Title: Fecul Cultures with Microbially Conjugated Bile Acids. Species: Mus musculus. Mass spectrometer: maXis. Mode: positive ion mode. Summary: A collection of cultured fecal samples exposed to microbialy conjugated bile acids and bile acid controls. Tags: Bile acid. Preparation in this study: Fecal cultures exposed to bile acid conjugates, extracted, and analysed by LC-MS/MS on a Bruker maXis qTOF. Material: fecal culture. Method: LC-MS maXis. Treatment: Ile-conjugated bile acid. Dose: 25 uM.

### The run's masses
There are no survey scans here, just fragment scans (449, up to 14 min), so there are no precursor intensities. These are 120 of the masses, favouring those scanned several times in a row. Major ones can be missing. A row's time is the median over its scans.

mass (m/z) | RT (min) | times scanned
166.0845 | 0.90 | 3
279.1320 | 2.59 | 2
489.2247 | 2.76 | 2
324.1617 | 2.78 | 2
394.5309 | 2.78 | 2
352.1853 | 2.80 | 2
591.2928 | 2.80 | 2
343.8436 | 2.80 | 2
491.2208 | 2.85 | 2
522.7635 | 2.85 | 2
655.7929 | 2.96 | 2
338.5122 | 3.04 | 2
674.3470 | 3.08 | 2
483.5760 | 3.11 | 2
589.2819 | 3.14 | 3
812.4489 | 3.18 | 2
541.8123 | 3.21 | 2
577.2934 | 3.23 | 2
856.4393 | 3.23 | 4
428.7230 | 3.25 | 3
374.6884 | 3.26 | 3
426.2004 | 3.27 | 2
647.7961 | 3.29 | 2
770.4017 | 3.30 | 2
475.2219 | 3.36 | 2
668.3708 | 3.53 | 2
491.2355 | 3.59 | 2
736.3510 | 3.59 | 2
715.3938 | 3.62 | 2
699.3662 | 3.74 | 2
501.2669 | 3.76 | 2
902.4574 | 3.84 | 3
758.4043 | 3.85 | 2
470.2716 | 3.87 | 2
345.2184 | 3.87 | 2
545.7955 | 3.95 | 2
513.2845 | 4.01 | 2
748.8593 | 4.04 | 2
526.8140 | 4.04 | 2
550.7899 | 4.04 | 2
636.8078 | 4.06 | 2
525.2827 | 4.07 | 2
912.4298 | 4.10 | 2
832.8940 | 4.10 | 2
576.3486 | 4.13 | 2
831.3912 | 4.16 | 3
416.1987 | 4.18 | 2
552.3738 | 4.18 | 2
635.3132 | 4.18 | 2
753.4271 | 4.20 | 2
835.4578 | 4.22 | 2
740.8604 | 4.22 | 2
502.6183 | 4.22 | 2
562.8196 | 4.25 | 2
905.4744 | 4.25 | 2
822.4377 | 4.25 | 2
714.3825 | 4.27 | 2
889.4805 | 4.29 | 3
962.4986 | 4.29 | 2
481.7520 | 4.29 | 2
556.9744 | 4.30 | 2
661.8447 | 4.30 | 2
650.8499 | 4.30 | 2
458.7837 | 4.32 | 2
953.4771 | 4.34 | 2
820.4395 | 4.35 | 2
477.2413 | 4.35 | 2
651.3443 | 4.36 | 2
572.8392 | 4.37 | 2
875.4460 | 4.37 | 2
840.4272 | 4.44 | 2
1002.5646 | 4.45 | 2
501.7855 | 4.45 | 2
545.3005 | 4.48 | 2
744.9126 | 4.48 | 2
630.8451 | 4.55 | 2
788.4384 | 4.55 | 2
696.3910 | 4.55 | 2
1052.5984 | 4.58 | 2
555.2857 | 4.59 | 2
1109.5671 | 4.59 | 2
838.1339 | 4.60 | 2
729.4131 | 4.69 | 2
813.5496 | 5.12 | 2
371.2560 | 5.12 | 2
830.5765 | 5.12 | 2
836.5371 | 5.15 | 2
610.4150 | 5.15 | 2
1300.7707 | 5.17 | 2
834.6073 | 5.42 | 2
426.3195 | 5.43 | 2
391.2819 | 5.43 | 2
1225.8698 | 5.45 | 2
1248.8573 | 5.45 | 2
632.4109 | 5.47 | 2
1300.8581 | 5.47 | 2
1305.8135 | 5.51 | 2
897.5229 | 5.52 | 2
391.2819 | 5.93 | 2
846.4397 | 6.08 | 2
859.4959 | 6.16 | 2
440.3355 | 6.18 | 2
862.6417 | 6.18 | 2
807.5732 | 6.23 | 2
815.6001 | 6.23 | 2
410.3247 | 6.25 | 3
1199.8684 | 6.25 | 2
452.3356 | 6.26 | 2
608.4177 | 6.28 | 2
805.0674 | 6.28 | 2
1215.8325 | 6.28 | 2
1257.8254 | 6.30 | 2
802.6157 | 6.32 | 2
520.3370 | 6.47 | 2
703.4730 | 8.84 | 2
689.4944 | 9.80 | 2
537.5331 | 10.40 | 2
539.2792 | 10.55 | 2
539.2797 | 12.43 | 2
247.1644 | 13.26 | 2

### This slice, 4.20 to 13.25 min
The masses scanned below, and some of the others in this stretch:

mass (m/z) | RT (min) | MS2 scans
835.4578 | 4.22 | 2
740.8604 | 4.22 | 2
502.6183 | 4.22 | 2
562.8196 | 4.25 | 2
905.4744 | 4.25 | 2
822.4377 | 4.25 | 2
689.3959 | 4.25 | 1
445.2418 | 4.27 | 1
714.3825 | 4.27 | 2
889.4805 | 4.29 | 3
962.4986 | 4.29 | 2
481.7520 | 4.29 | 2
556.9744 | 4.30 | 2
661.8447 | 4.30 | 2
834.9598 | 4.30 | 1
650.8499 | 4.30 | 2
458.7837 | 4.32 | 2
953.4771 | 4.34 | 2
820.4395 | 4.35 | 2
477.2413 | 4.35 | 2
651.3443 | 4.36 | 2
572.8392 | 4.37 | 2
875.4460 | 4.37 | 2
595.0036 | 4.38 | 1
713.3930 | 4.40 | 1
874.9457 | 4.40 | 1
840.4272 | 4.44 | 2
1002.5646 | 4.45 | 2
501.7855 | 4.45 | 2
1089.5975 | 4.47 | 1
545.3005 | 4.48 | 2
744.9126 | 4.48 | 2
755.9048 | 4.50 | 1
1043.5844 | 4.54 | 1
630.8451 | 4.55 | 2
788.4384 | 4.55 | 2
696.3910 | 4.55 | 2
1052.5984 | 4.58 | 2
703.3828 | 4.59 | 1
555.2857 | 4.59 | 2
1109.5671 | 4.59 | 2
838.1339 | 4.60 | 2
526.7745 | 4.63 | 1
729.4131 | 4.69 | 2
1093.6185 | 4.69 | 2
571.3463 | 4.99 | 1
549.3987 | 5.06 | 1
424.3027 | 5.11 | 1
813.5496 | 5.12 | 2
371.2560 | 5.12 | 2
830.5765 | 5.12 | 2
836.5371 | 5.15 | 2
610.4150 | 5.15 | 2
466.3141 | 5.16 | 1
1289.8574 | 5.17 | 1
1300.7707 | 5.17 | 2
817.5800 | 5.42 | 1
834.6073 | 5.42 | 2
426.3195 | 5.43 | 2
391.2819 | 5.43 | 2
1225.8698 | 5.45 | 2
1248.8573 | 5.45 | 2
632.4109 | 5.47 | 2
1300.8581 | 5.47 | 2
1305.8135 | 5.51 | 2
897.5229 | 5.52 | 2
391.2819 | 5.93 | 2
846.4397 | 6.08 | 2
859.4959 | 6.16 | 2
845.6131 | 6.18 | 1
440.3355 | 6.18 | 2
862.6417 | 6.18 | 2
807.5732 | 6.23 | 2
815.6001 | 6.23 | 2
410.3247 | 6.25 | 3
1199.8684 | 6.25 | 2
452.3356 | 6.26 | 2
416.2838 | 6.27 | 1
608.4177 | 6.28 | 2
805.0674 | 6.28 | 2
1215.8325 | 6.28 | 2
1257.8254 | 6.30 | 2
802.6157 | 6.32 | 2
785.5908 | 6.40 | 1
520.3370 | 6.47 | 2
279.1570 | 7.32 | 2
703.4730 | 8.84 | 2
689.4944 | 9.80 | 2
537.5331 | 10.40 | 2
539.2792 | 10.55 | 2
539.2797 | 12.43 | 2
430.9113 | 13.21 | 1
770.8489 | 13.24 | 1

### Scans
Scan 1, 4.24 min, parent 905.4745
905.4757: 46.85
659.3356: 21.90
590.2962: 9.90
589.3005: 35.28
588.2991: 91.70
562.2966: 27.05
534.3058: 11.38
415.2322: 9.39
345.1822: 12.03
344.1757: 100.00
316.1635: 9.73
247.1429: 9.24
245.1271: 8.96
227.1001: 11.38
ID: Tentatively CC(NC(=O)C(NC(=O)C(N)Cc1ccccc1)C(C)C)C(=O)N1CCCC1C(=O)NC(Cc1ccccc1)C(=O)N1CCCC1C(=O)NC(CCC(=O)O)C(=O)NC(C(=O)O)C(C)C or a related isomer (C46H64N8O11, [M+H]+). (p = 0.64). Class: Carboxylic acids and derivatives.
Fragment ions:
  247.1429 = C14H19N2O2+
  316.1635 = C17H22N3O3+
  905.4757 = C46H65N8O11+ precursor

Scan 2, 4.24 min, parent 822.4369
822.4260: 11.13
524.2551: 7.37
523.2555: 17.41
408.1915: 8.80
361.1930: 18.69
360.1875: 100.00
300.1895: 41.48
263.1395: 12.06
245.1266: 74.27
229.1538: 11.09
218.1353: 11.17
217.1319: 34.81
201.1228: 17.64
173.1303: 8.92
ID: Likely formula C42H59N7O10 ([M+H]+, ion C42H60N7O10+). (p = 0.87).
Possible structures for C42H59N7O10 [M+H]+ (probability):
  0.11 CC(C)CC(NC(=O)C(N)CO)C(=O)NC(C(=O)NC(Cc1ccc(O)cc1)C(=O)N1CCCC1C(=O)NC(Cc1ccccc1)C(=O)N1CCCC1C(=O)O)C(C)C (in silico)
  0.04 CCC(C)C(NC(=O)C(N)CO)C(=O)NC(C(=O)NC(Cc1ccc(O)cc1)C(=O)N1CCCC1C(=O)NC(Cc1ccccc1)C(=O)N1CCCC1C(=O)O)C(C)C (in silico)
  0.85 something else
Fragment ions:
  173.1303 = C13H17+
  201.1228 = C9H17N2O3+
  217.1319 = C13H17N2O+
  229.1538 = C11H21N2O3+
  245.1266 = C14H17N2O2+
  263.1395 = C19H19O+
  822.4260 = C42H60N7O10+ precursor

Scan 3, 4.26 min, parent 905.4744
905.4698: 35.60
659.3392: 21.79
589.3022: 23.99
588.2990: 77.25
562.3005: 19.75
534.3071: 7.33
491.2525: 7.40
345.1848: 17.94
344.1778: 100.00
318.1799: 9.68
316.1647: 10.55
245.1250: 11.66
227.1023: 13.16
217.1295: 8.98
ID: Tentatively CC(NC(=O)C(NC(=O)C(N)Cc1ccccc1)C(C)C)C(=O)N1CCCC1C(=O)NC(Cc1ccccc1)C(=O)N1CCCC1C(=O)NC(CCC(=O)O)C(=O)NC(C(=O)O)C(C)C or a related isomer (C46H64N8O11, [M+H]+). (p = 0.65)

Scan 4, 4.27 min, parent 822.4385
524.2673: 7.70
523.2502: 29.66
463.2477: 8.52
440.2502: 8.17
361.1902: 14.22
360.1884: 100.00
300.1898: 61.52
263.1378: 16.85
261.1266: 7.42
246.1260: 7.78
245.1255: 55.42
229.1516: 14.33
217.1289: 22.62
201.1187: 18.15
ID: Likely formula C42H59N7O10 ([M+H]+, ion C42H60N7O10+). (p = 0.86).
Possible structures for C42H59N7O10 [M+H]+ (probability):
  0.11 CC(C)CC(NC(=O)C(N)CO)C(=O)NC(C(=O)NC(Cc1ccc(O)cc1)C(=O)N1CCCC1C(=O)NC(Cc1ccccc1)C(=O)N1CCCC1C(=O)O)C(C)C (in silico)
  0.04 CCC(C)C(NC(=O)C(N)CO)C(=O)NC(C(=O)NC(Cc1ccc(O)cc1)C(=O)N1CCCC1C(=O)NC(Cc1ccccc1)C(=O)N1CCCC1C(=O)O)C(C)C (in silico)
  0.85 something else
Fragment ions:
  229.1516 = C11H21N2O3+
  245.1255 = C14H17N2O2+
  263.1378 = C14H19N2O3+

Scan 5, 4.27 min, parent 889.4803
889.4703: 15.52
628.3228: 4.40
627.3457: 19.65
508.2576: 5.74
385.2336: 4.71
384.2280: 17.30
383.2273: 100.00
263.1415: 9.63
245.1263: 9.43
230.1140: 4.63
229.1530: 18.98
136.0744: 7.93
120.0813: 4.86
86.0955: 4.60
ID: Tentatively CCC(C)C(NC(=O)C1CCCN1C(=O)CNC(=O)C1CCCN1C(=O)C(Cc1ccccc1)NC(=O)C1CCCN1C(=O)C(Cc1ccc(O)cc1)NC(=O)C(N)C(C)C)C(=O)O or a related isomer (C46H64N8O10, [M+H]+). (p = 0.51). Class: Carboxylic acids and derivatives.
Possible structures for C46H64N8O10 [M+H]+ (probability):
  0.38 CCC(C)C(NC(=O)C1CCCN1C(=O)CNC(=O)C1CCCN1C(=O)C(Cc1ccccc1)NC(=O)C1CCCN1C(=O)C(Cc1ccc(O)cc1)NC(=O)C(N)C(C)C)C(=O)O
  0.62 something else
Fragment ions:
  86.0955 = C5H12N+
  120.0813 = C8H10N+
  136.0744 = C8H10NO+
  229.1530 = C11H21N2O3+
  245.1263 = C14H17N2O2+
  889.4703 = C46H65N8O10+ precursor

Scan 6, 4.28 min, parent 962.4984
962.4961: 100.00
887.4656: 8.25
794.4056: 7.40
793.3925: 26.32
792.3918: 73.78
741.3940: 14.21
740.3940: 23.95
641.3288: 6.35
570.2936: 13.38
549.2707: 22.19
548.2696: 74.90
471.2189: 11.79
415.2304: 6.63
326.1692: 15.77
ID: Likely formula C48H67N9O12 ([M+H]+, ion C48H68N9O12+). (p = 0.84).
Possible structures for C48H67N9O12 [M+H]+ (probability):
  0.14 CC(NC(=O)C(N)C(C)C)C(=O)N1CCCC1C(=O)NC(Cc1ccccc1)C(=O)N1CCCC1C(=O)NC(CCC(=O)O)C(=O)NC(C(=O)NC(Cc1ccccc1)C(=O)NCC(=O)O)C(C)C (in silico)
  0.86 something else

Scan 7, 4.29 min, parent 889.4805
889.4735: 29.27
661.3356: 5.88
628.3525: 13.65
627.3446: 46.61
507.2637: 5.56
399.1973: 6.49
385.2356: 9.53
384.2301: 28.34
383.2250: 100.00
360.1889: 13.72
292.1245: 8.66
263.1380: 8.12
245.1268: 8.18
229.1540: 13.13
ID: Likely formula C46H64N8O10 ([M+H]+, ion C46H65N8O10+). (p = 0.74).
Possible structures for C46H64N8O10 [M+H]+ (probability):
  0.17 CCC(C)C(NC(=O)C1CCCN1C(=O)CNC(=O)C1CCCN1C(=O)C(Cc1ccccc1)NC(=O)C1CCCN1C(=O)C(Cc1ccc(O)cc1)NC(=O)C(N)C(C)C)C(=O)O
  0.83 something else
Fragment ions:
  229.1540 = C11H21N2O3+
  245.1268 = C14H17N2O2+
  263.1380 = C14H19N2O3+
  889.4735 = C46H65N8O10+ precursor

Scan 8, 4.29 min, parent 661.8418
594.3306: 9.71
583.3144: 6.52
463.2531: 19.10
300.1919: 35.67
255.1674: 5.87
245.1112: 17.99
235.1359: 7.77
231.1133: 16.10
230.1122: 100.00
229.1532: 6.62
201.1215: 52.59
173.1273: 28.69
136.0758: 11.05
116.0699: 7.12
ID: Low-mass fragments fit 116.0699 C5H10NO2+.

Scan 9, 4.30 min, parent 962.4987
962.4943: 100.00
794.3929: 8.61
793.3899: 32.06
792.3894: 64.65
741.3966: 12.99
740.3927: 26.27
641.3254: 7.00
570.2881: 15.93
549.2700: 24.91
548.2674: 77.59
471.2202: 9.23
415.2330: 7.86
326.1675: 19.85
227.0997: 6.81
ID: Likely formula C48H67N9O12 ([M+H]+, ion C48H68N9O12+). (p = 0.84).
Possible structures for C48H67N9O12 [M+H]+ (probability):
  0.14 CC(NC(=O)C(N)C(C)C)C(=O)N1CCCC1C(=O)NC(Cc1ccccc1)C(=O)N1CCCC1C(=O)NC(CCC(=O)O)C(=O)NC(C(=O)NC(Cc1ccccc1)C(=O)NCC(=O)O)C(C)C (in silico)
  0.86 something else

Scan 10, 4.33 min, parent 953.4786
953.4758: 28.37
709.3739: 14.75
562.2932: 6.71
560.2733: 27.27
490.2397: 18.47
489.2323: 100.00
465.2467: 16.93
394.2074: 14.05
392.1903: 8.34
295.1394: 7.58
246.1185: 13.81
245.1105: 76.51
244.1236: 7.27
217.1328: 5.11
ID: Ion formula probably C50H65N8O11+. (p = 0.66).
Possible structures for C50H64N8O11 [M+H]+ (probability):
  0.12 CC(NC(=O)C(NC(=O)C(Cc1ccccc1)NC(=O)C(N)Cc1ccccc1)C(C)C)C(=O)N1CCCC1C(=O)NC(Cc1ccccc1)C(=O)N1CCCC1C(=O)NC(CCC(=O)O)C(=O)O (in silico)
  0.88 something else
Fragment ions:
  217.1328 = C13H17N2O+
  244.1236 = C5H18N5O6+
  246.1185 = C8H16N5O4+
  953.4758 = C50H65N8O11+ precursor

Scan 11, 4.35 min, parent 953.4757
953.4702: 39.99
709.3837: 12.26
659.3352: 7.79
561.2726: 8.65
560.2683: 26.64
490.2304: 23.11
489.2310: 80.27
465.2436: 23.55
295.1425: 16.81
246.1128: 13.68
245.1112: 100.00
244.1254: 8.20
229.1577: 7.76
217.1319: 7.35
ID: Ion formula probably C50H65N8O11+. (p = 0.66).
Possible structures for C50H64N8O11 [M+H]+ (probability):
  0.12 CC(NC(=O)C(NC(=O)C(Cc1ccccc1)NC(=O)C(N)Cc1ccccc1)C(C)C)C(=O)N1CCCC1C(=O)NC(Cc1ccccc1)C(=O)N1CCCC1C(=O)NC(CCC(=O)O)C(=O)O (in silico)
  0.88 something else
Fragment ions:
  217.1319 = C13H17N2O+
  229.1577 = C16H21O+
  953.4702 = C50H65N8O11+ precursor

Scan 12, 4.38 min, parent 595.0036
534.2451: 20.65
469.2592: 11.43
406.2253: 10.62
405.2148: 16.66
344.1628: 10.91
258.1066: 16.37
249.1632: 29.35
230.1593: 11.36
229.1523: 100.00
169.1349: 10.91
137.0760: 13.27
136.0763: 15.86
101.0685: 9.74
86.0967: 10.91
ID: Low-mass fragments fit 101.0685 C4H9N2O+, 86.0967 C5H12N+.

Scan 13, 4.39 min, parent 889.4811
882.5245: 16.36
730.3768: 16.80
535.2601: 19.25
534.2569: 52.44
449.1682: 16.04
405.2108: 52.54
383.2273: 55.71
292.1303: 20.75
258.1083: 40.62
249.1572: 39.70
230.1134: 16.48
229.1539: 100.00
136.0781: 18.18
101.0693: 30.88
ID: Tentatively CCC(C)C(NC(=O)C1CCCN1C(=O)CNC(=O)C1CCCN1C(=O)C(Cc1ccccc1)NC(=O)C1CCCN1C(=O)C(Cc1ccc(O)cc1)NC(=O)C(N)C(C)C)C(=O)O or a related isomer (C46H64N8O10, [M+H]+). This scan alone may not settle the call. (p = 0.50).
Possible structures for C46H64N8O10 [M+H]+ (probability):
  0.34 CCC(C)C(NC(=O)C1CCCN1C(=O)CNC(=O)C1CCCN1C(=O)C(Cc1ccccc1)NC(=O)C1CCCN1C(=O)C(Cc1ccc(O)cc1)NC(=O)C(N)C(C)C)C(=O)O
  0.66 something else
Fragment ions:
  101.0693 = C4H9N2O+
  229.1539 = C11H21N2O3+

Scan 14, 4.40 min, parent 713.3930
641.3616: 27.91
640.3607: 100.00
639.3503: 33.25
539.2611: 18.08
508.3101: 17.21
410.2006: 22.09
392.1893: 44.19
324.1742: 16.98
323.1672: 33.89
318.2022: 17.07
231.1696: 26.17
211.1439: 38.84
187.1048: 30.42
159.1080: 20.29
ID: Not annotated.

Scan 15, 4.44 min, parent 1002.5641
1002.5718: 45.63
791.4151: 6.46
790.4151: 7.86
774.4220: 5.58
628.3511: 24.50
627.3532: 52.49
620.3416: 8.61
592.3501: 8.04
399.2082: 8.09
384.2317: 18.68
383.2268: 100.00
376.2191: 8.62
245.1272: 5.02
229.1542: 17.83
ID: Likely formula C52H75N9O11 ([M+H]+, ion C52H76N9O11+). (p = 0.86).
Fragment ions:
  229.1542 = C11H21N2O3+

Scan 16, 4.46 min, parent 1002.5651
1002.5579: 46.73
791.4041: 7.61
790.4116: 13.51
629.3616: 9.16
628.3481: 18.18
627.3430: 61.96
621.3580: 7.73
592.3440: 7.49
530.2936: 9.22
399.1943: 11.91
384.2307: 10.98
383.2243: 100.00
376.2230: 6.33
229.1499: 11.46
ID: Likely formula C52H75N9O11 ([M+H]+, ion C52H76N9O11+). (p = 0.86)

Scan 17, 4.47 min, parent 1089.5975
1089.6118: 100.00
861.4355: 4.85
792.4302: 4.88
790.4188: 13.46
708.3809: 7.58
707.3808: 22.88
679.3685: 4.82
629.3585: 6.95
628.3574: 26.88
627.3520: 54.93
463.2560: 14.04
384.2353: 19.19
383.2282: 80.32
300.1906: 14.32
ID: Likely formula C55H80N10O13 ([M+H]+, ion C55H81N10O13+). (p = 0.90). Class: Polypeptides.
Possible structures for C55H80N10O13 [M+H]+ (probability):
  0.50 CCC(C)C(NC(=O)C1CCCN1C(=O)CNC(=O)C1CCCN1C(=O)C(Cc1ccccc1)NC(=O)C1CCCN1C(=O)C(Cc1ccc(O)cc1)NC(=O)C(NC(=O)C(CC(C)C)NC(=O)C(N)CO)C(C)C)C(=O)O
  0.50 something else

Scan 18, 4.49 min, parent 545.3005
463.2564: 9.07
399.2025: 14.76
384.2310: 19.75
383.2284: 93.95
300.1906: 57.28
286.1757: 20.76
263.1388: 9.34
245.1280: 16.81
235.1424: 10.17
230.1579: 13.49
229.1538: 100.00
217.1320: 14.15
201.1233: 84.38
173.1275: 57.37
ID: Formula candidates: C30H45N2O5S+, score 0.10.

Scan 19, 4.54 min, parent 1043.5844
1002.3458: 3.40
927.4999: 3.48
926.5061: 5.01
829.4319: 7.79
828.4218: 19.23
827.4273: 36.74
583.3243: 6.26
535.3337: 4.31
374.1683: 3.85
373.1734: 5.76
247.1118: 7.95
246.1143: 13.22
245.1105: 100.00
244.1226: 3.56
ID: Ion formula probably C54H79N10O11+. Another ion of the same compound would help confirm this. (p = 0.85)

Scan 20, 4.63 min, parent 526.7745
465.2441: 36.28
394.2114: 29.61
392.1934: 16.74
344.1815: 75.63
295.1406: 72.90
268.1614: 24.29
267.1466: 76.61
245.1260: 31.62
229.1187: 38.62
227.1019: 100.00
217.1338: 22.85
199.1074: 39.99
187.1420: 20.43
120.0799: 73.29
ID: Low-mass fragments fit 120.0799 C8H10N+. Possible markers: 120.0799 (phenylalanine immonium).

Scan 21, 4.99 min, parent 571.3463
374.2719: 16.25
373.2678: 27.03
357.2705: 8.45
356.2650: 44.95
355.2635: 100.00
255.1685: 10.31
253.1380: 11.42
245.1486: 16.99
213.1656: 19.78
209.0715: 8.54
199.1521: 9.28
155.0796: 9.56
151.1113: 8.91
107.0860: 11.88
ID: Composition C30H51O10+; not identified further. This scan alone may not settle the call. Much of the strong signal is not assigned to this ion.

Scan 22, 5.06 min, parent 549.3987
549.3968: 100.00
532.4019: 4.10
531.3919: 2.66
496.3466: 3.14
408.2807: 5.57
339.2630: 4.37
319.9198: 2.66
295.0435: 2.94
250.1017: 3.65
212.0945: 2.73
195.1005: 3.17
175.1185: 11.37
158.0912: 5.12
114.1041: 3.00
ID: Likely Arg-UDCA, CC(CCC(=O)NC(CCCNC(=N)N)C(=O)O)C1CCC2C3C(O)CC4CC(O)CCC4(C)C3CCC12C or a close isomer (C30H52N4O5, [M+H]+). (p = 0.76).
Possible structures for C30H52N4O5 [M+H]+ (probability):
  0.08 Arg-UDCA, CC(CCC(=O)NC(CCCNC(=N)N)C(=O)O)C1CCC2C3C(O)CC4CC(O)CCC4(C)C3CCC12C
  0.04 Arg-DCA, CC(CCC(=O)NC(CCCNC(=N)N)C(=O)O)C1CCC2C3CCC4CC(O)CCC4(C)C3CC(O)C12C
  0.88 something else
Fragment ions:
  158.0912 = C6H12N3O2+
  175.1185 = C6H15N4O2+
  195.1005 = C11H15O3+
  408.2807 = C22H38N3O4+
  496.3466 = C30H46N3O3+ (2 H2O + NH3 lost)
  549.3968 = C30H53N4O5+ precursor

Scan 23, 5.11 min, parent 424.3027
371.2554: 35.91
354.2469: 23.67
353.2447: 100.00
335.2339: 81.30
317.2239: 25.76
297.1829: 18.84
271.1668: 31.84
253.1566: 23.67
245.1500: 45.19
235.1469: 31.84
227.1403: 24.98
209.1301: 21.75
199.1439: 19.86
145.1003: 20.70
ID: [M+NH4]+ of C24H38O5; best candidate, uncertain: 7-Ketodeoxycholic acid, CC(CCC(=O)O)C1CCC2C3C(=O)CC4CC(O)CCC4(C)C3CC(O)C12C. (p = 0.65).
Possible structures for C24H38O5 [M+NH4]+ (probability):
  0.65 7-Ketodeoxycholic acid, CC(CCC(=O)O)C1CCC2C3C(=O)CC4CC(O)CCC4(C)C3CC(O)C12C
  0.35 something else
Fragment ions:
  145.1003 = C11H13+
  209.1301 = C16H17+
  227.1403 = C16H19O+
  335.2339 = C24H31O+
  353.2447 = C24H33O2+
  371.2554 = C24H35O3+ (2 H2O + NH3 lost)

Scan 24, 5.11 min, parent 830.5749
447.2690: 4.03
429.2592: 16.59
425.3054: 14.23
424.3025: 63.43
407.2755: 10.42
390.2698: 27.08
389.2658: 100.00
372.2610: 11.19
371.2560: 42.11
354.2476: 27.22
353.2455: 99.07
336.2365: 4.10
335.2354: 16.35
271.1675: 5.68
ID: Elutes with scan 23, and the two masses fit one molecule, C24H38O5, as [M+NH4]+ there and [2M+NH4]+ here. Without that clue: [2M+NH4]+ of C24H38O5; best candidate, uncertain: 3-alpha-7-beta-12-keto, CC(CCC(=O)O)C1CCC2C3C(O)CC4CC(O)CCC4(C)C3CC(=O)C12C. Another ion of the same compound would help confirm this. (p = 0.68).
Fragment ions:
  271.1675 = C18H23O2+
  335.2354 = C24H31O+
  353.2455 = C24H33O2+
  371.2560 = C24H35O3+
  389.2658 = C24H37O4+
  407.2755 = C24H39O5+
  424.3025 = C24H42NO5+
  429.2592 = C26H37O5+

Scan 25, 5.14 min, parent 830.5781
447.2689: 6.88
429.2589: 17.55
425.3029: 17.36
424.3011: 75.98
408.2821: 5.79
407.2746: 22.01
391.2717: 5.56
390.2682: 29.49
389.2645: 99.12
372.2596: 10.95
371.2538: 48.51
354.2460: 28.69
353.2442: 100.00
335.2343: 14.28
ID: Appears at about the same time as scan 23, and together they fit one molecule, C24H38O5, as [M+NH4]+ there and [2M+NH4]+ here. From this scan alone: [2M+NH4]+ of C24H38O5; best candidate, uncertain: 3-alpha-7-beta-12-keto, CC(CCC(=O)O)C1CCC2C3C(O)CC4CC(O)CCC4(C)C3CC(=O)C12C. Another ion of the same compound would help confirm this. (p = 0.58).
Fragment ions:
  335.2343 = C24H31O+
  353.2442 = C24H33O2+
  371.2538 = C24H35O3+
  389.2645 = C24H37O4+
  407.2746 = C24H39O5+
  424.3011 = C24H42NO5+
  429.2589 = C26H37O5+

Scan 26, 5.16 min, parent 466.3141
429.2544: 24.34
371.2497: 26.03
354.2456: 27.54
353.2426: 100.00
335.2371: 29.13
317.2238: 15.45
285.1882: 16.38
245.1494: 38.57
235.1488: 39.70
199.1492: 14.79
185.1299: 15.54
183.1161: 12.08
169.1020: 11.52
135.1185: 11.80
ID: Likely formula C26H40O6 ([M+NH4]+, ion C26H44NO6+). (p = 0.80). Class: Steroids and steroid derivatives.
Possible structures for C26H40O6 [M+NH4]+ (probability):
  0.23 CC(=O)OC1CC2CC(O)CCC2(C)C2CC(=O)C3(C)C(C(C)CCC(=O)O)CCC3C12
  0.77 something else
Fragment ions:
  183.1161 = C14H15+
  185.1299 = C14H17+
  245.1494 = C16H21O2+
  317.2238 = C24H29+
  353.2426 = C24H33O2+

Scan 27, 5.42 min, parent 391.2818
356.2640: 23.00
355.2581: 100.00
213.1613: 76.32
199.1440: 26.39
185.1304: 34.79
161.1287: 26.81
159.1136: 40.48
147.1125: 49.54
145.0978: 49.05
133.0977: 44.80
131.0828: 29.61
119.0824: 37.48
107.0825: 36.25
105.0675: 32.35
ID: Likely cholic acid, CC(CCC(=O)O)C1CCC2C3C(O)CC4CC(O)CCC4(C)C3CC(O)C12C or a close isomer (C24H40O5, [M+H-H2O]+). This scan alone may not settle the call. (p = 0.78).
Possible structures (probability):
  0.42 cholic acid, CC(CCC(=O)O)C1CCC2C3C(O)CC4CC(O)CCC4(C)C3CC(O)C12C as [M+H-H2O]+
  0.05 3beta-Hydroxy-11-oxo-5beta-cholan-24-oic Acid, CC(CCC(=O)O)C1CCC2C3CCC4CC(O)CCC4(C)C3C(=O)CC12C as [M+H]+
  0.04 3alpha,12beta-Dihydroxy-5beta-chol-9(11)-en-24-oic Acid, CC(CCC(=O)O)C1CCC2C3CCC4CC(O)CCC4(C)C3=CC(O)C12C as [M+H]+
  0.49 something else
Fragment ions:
  105.0675 = C8H9+
  131.0828 = C10H11+
  185.1304 = C14H17+
  213.1613 = C16H21+
  355.2581 = C24H35O2+ (2 H2O lost)

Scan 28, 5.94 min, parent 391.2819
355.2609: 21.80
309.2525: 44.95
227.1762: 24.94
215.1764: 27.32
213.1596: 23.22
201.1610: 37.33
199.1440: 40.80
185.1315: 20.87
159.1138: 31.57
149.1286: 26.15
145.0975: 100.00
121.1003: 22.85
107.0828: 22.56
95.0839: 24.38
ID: [M+H]+ of C24H38O4; best candidate, uncertain: 12-Ketolithocholic acid, CC(CCC(=O)O)C1CCC2C3CCC4CC(O)CCC4(C)C3CC(=O)C12C. (p = 0.54). Class: Steroids and steroid derivatives.
Possible structures for C24H38O4 [M+H]+ (probability):
  0.54 12-Ketolithocholic acid, CC(CCC(=O)O)C1CCC2C3CCC4CC(O)CCC4(C)C3CC(=O)C12C
  0.05 CC(CC(O)C(=O)O)C1CCC2C3CCC4CCCCC4(C)C3CC(=O)C12C
  0.04 7beta-Hydroxy-12-oxo-5beta-cholan-24-oic Acid, CC(CCC(=O)O)C1CCC2C3C(O)CC4CCCCC4(C)C3CC(=O)C12C
  0.37 something else
Fragment ions:
  95.0839 = C7H11+
  121.1003 = C9H13+
  159.1138 = C12H15+
  185.1315 = C14H17+
  201.1610 = C15H21+
  215.1764 = C16H23+
  227.1762 = C17H23+
  309.2525 = C23H33+
  355.2609 = C24H35O2+ (2 H2O lost)

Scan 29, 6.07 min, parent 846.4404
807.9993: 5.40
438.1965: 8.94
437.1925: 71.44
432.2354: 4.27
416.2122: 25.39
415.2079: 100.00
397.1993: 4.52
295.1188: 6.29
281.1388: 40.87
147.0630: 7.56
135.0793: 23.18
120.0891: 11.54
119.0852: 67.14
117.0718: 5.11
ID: Ion formula probably C48H64NO12+. Another ion of the same compound would help confirm this. (p = 0.72).
Fragment ions:
  119.0852 = C9H11+
  135.0793 = C9H11O+
  147.0630 = C6H11O4+
  415.2079 = C24H31O6+
  432.2354 = C24H34NO6+
  437.1925 = C26H29O6+

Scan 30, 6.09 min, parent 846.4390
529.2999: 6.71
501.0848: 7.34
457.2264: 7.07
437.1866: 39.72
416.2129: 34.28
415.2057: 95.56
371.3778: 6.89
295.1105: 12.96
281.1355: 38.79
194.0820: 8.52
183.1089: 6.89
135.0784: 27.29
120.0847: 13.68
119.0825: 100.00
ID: Ion formula probably C48H64NO12+. Another ion of the same compound would help confirm this. (p = 0.72).
Fragment ions:
  135.0784 = C9H11O+
  281.1355 = C15H21O5+
  295.1105 = C22H15O+
  416.2129 = C16H34NO11+
  437.1866 = C33H25O+
  457.2264 = C19H37O12+
  529.2999 = C27H45O10+

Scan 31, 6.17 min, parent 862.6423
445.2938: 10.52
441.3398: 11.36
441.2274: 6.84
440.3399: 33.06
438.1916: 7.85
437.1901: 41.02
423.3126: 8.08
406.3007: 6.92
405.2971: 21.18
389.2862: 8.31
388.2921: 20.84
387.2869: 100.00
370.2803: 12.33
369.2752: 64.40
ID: Ion formula probably C50H88NO10+. Another ion of the same compound would help confirm this. (p = 0.61).
Fragment ions:
  369.2752 = C25H37O2+
  387.2869 = C25H39O3+
  389.2862 = C21H41O6+
  405.2971 = C25H41O4+

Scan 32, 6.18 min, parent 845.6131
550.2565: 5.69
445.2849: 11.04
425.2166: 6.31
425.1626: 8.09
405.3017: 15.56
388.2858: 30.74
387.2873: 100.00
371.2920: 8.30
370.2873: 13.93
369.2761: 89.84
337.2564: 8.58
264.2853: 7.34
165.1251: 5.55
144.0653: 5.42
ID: Ion formula probably C50H85O10+. (p = 0.72).
Fragment ions:
  165.1251 = C11H17O+
  337.2564 = C17H37O6+
  369.2761 = C25H37O2+
  371.2920 = C25H39O2+
  387.2873 = C25H39O3+
  425.2166 = C22H33O8+
  445.2849 = C34H37+

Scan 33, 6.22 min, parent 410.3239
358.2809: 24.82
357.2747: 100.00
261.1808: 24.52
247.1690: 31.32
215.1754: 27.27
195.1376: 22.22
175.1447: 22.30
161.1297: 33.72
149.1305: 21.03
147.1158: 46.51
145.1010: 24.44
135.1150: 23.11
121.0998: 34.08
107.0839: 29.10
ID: Likely Deoxycholic acid, CC(CCC(=O)O)C1CCC2C3CCC4CC(O)CCC4(C)C3CC(O)C12C or a close isomer (C24H40O4, [M+NH4]+). (p = 0.81).
Possible structures for C24H40O4 [M+NH4]+ (probability):
  0.39 Deoxycholic acid, CC(CCC(=O)O)C1CCC2C3CCC4CC(O)CCC4(C)C3CC(O)C12C
  0.08 Hyodeoxycholic acid, CC(CCC(=O)O)C1CCC2C3CC(O)C4CC(O)CCC4(C)C3CCC12C
  0.08 ChenoDeoxyCholic acid, CC(CCC(=O)O)C1CCC2C3C(O)CC4CC(O)CCC4(C)C3CCC12C
  0.04 CC(CCC(=O)O)C1CCC2C3CCC4CC(O)CCC4(C)C3C(O)CC12C
  0.04 11beta,12beta-Dihydroxy-5beta-cholan-24-oic Acid, CC(CCC(=O)O)C1CCC2C3CCC4CCCCC4(C)C3C(O)C(O)C12C
  0.37 something else
Fragment ions:
  107.0839 = C8H11+
  121.0998 = C9H13+
  135.1150 = C10H15+
  145.1010 = C11H13+
  147.1158 = C11H15+
  149.1305 = C11H17+
  161.1297 = C12H17+
  195.1376 = C12H19O2+
  215.1754 = C16H23+
  357.2747 = C24H37O2+ (2 H2O + NH3 lost)

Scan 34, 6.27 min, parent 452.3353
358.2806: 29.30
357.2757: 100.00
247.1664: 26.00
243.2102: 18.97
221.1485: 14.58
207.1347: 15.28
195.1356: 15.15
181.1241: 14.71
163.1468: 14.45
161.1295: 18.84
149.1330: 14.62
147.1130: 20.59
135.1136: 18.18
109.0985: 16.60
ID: Likely formula C26H42O5 ([M+NH4]+, ion C26H46NO5+). (p = 0.76).
Possible structures for C26H42O5 [M+NH4]+ (probability):
  0.21 CC(=O)OC1CCC2(C)C(CCC3C2CC(O)C2(C)C(C(C)CCC(=O)O)CCC32)C1
  0.13 CC(=O)OC1CC2C(CCC3CC(O)CCC32C)C2CCC(C(C)CCC(=O)O)C12C
  0.12 CC(=O)OC1CC2CC(O)CCC2(C)C2CCC3(C)C(C(C)CCC(=O)O)CCC3C12
  0.07 CC(=O)OC1CCC2(C)C(C1)CC(O)C1C2CCC2(C)C(C(C)CCC(=O)O)CCC12
  0.06 CC(=O)OC1CCC2(C)C3CCC4(C)C(C(C)CCC(=O)O)CCC4C3CCC2(O)C1
  0.41 something else
Fragment ions:
  161.1295 = C12H17+
  163.1468 = C12H19+
  195.1356 = C12H19O2+
  207.1347 = C13H19O2+
  243.2102 = C18H27+
  247.1664 = C16H23O2+
  357.2757 = C24H37O2+

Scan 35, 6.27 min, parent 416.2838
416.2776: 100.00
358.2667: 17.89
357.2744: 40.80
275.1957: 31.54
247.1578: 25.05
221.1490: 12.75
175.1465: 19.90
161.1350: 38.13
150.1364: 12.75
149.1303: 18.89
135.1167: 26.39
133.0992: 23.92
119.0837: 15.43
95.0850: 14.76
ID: Low-mass fragments fit 135.1167 C10H15+, 95.0850 C7H11+.

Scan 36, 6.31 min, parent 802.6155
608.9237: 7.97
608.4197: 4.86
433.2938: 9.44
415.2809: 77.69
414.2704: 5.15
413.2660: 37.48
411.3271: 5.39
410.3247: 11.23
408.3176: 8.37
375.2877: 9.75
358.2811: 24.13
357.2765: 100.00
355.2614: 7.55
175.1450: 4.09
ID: Appears at about the same time as scan 33, and the two masses fit one molecule, C24H40O4, as [M+NH4]+ there and [2M+NH4]+ here. The ion is then C48H84NO8+.
Fragment ions:
  175.1450 = C13H19+
  355.2614 = C24H35O2+
  357.2765 = C24H37O2+
  375.2877 = C24H39O3+
  410.3247 = C24H44NO4+
  413.2660 = C26H37O4+
  415.2809 = C26H39O4+

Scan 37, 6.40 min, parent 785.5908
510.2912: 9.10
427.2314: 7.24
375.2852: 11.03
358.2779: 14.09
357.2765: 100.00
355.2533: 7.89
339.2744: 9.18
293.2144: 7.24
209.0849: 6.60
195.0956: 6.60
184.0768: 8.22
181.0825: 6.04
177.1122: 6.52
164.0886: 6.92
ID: Ion formula probably C48H81O8+. (p = 0.88).
Fragment ions:
  181.0825 = C10H13O3+
  357.2765 = C24H37O2+
  375.2852 = C24H39O3+
  427.2314 = C22H35O8+

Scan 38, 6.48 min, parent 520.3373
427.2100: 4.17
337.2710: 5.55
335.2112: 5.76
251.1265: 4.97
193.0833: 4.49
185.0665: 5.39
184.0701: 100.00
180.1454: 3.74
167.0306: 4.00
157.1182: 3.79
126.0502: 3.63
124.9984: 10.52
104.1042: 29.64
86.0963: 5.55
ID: Likely formula C26H50NO7P ([M+H]+, ion C26H51NO7P+). (p = 0.91).
Fragment ions:
  86.0963 = C5H12N+
  124.9984 = C2H6O4P+
  184.0701 = C5H15NO4P+
  193.0833 = C11H13O3+
  251.1265 = C14H19O4+
  337.2710 = C21H37O3+

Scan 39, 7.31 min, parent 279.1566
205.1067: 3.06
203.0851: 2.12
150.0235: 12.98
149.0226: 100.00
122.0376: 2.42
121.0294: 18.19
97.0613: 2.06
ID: Likely formula C16H22O4 ([M+H]+, ion C16H23O4+). This scan alone may not settle the call. (p = 0.93).
Possible structures for C16H22O4 [M+H]+ (probability):
  0.10 Dibutyl phthalate, CCCCOC(=O)c1ccccc1C(=O)OCCCC
  0.90 something else
Fragment ions:
  149.0226 = C8H5O3+

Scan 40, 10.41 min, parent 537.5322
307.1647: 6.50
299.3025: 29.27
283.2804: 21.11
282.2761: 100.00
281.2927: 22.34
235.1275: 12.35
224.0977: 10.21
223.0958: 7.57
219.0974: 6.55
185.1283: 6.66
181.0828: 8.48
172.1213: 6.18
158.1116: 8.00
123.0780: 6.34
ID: Ion formula probably C34H69N2O2+. (p = 0.52).
Possible structures for C34H68N2O2 [M+H]+ (probability):
  0.35 N-[2-(hexadecanoylamino)ethyl]hexadecanamide, CCCCCCCCCCCCCCCC(=O)NCCNC(=O)CCCCCCCCCCCCCCC
  0.65 something else
Fragment ions:
  123.0780 = C8H11O+
  185.1283 = C9H17N2O2+
  281.2927 = C18H37N2+
  282.2761 = C18H36NO+
  299.3025 = C18H39N2O+

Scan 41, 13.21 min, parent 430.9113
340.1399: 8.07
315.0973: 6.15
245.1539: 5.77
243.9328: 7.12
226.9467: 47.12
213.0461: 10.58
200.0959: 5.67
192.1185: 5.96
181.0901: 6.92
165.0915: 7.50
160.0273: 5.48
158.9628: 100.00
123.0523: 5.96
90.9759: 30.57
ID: Likely salt cluster ion. (p = 0.80)

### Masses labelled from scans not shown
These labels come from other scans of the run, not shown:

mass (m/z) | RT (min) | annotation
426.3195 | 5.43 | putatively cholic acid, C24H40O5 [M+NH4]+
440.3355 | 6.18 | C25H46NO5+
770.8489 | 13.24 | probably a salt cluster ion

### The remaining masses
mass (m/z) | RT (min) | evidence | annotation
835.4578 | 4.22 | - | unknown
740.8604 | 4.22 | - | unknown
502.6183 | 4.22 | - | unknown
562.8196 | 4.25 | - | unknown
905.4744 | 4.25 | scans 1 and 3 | tentatively CC(NC(=O)C(NC(=O)C(N)Cc1ccccc1)C(C)C)C(=O)N1CCCC1C(=O)NC(Cc1ccccc1)C(=O)N1CCCC1C(=O)NC(CCC(=O)O)C(=O)NC(C(=O)O)C(C)C or an isomer, C46H64N8O11 [M+H]+
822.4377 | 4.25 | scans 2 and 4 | probably C42H59N7O10 [M+H]+
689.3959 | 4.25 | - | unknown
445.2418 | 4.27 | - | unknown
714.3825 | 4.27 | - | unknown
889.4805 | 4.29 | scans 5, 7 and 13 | tentatively CCC(C)C(NC(=O)C1CCCN1C(=O)CNC(=O)C1CCCN1C(=O)C(Cc1ccccc1)NC(=O)C1CCCN1C(=O)C(Cc1ccc(O)cc1)NC(=O)C(N)C(C)C)C(=O)O or an isomer, C46H64N8O10 [M+H]+
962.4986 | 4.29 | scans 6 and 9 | probably C48H67N9O12 [M+H]+
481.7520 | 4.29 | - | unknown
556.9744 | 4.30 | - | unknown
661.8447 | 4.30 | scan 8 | unknown
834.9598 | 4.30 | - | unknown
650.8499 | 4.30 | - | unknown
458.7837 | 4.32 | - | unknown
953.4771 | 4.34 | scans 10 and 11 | tentatively C50H65N8O11+
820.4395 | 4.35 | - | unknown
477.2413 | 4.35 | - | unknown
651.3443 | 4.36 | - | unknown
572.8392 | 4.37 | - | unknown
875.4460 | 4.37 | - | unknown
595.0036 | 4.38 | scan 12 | unknown
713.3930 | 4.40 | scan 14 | unknown
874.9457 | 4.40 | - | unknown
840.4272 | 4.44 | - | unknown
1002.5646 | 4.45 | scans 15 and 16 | probably C52H75N9O11 [M+H]+
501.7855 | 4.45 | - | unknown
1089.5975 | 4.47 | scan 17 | probably C55H80N10O13 [M+H]+
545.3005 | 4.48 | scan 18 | unknown
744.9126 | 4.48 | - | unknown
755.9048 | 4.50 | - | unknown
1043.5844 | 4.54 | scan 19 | tentatively C54H79N10O11+
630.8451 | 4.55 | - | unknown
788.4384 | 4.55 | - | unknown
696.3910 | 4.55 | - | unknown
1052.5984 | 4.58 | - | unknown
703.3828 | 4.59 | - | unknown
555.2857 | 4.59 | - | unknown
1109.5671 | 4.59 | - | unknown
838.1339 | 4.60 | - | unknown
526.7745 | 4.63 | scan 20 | unknown
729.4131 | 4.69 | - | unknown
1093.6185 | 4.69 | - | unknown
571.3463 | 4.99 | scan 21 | probably C30H51O10+ (the spectrum may be mixed)
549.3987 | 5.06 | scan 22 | likely Arg-UDCA or an isomer, C30H52N4O5 [M+H]+
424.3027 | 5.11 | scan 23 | tentatively 7-Ketodeoxycholic acid, C24H38O5 [M+NH4]+
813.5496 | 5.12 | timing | probably [2M+H]+ of the molecule that gives 424.3027 (tentatively 7-Ketodeoxycholic acid)
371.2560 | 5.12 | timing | probably [M+H-2H2O]+ of the molecule that gives 424.3027 (tentatively 7-Ketodeoxycholic acid)
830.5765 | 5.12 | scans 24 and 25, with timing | tentatively 3-alpha-7-beta-12-keto, C24H38O5 [2M+NH4]+, though it may just be [2M+NH4]+ of the molecule that gives 424.3027 (tentatively 7-Ketodeoxycholic acid)
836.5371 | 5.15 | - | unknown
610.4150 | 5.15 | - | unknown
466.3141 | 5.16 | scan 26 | probably C26H40O6 [M+NH4]+
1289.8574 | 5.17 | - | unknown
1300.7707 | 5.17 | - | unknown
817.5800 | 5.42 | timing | probably [2M+H]+ of the molecule that gives 426.3195 (putatively cholic acid)
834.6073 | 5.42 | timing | probably [2M+NH4]+ of the molecule that gives 426.3195 (putatively cholic acid)
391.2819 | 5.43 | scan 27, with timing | probably [M+H-H2O]+ of the molecule that gives 426.3195 (putatively cholic acid)
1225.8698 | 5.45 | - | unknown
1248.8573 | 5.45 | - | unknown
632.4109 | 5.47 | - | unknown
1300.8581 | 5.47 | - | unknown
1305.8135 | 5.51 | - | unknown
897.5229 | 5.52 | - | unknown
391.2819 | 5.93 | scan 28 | tentatively 12-Ketolithocholic acid, C24H38O4 [M+H]+
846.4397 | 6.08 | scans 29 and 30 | tentatively C48H64NO12+
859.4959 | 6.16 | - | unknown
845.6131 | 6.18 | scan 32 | tentatively C50H85O10+
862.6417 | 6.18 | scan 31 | tentatively C50H88NO10+
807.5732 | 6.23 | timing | probably [2M+Na]+ of the molecule that gives 410.3247 (likely Deoxycholic acid or an isomer)
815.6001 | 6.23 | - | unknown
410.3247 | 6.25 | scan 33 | likely Deoxycholic acid or an isomer, C24H40O4 [M+NH4]+
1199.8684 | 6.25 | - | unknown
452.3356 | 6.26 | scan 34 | probably C26H42O5 [M+NH4]+
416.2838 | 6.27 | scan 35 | unknown
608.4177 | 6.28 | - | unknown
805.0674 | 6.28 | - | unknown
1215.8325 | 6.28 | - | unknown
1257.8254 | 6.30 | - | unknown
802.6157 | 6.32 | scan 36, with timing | probably [2M+NH4]+ of the molecule that gives 410.3247 (likely Deoxycholic acid or an isomer)
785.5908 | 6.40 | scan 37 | tentatively C48H81O8+
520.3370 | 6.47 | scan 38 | probably C26H50NO7P [M+H]+
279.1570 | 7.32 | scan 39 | probably C16H22O4 [M+H]+
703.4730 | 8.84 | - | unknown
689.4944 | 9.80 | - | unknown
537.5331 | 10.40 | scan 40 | tentatively C34H69N2O2+
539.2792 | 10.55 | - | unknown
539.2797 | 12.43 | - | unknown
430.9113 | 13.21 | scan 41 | probably a salt cluster ion

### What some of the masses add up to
- At 5.11 min, 3 masses probably come from one molecule, tentatively 7-Ketodeoxycholic acid (C24H38O5): 424.3027 [M+NH4]+, 371.2560 [M+H-2H2O]+ and 813.5496 [2M+H]+.
- At 5.43 min, 4 masses probably come from one molecule, putatively cholic acid (C24H40O5): 426.3195 [M+NH4]+, 391.2819 [M+H-H2O]+, 817.5800 [2M+H]+ and 834.6073 [2M+NH4]+.
- At 6.25 min, 3 masses probably come from one molecule, likely Deoxycholic acid or an isomer (C24H40O4): 410.3247 [M+NH4]+, 807.5732 [2M+Na]+ and 802.6157 [2M+NH4]+.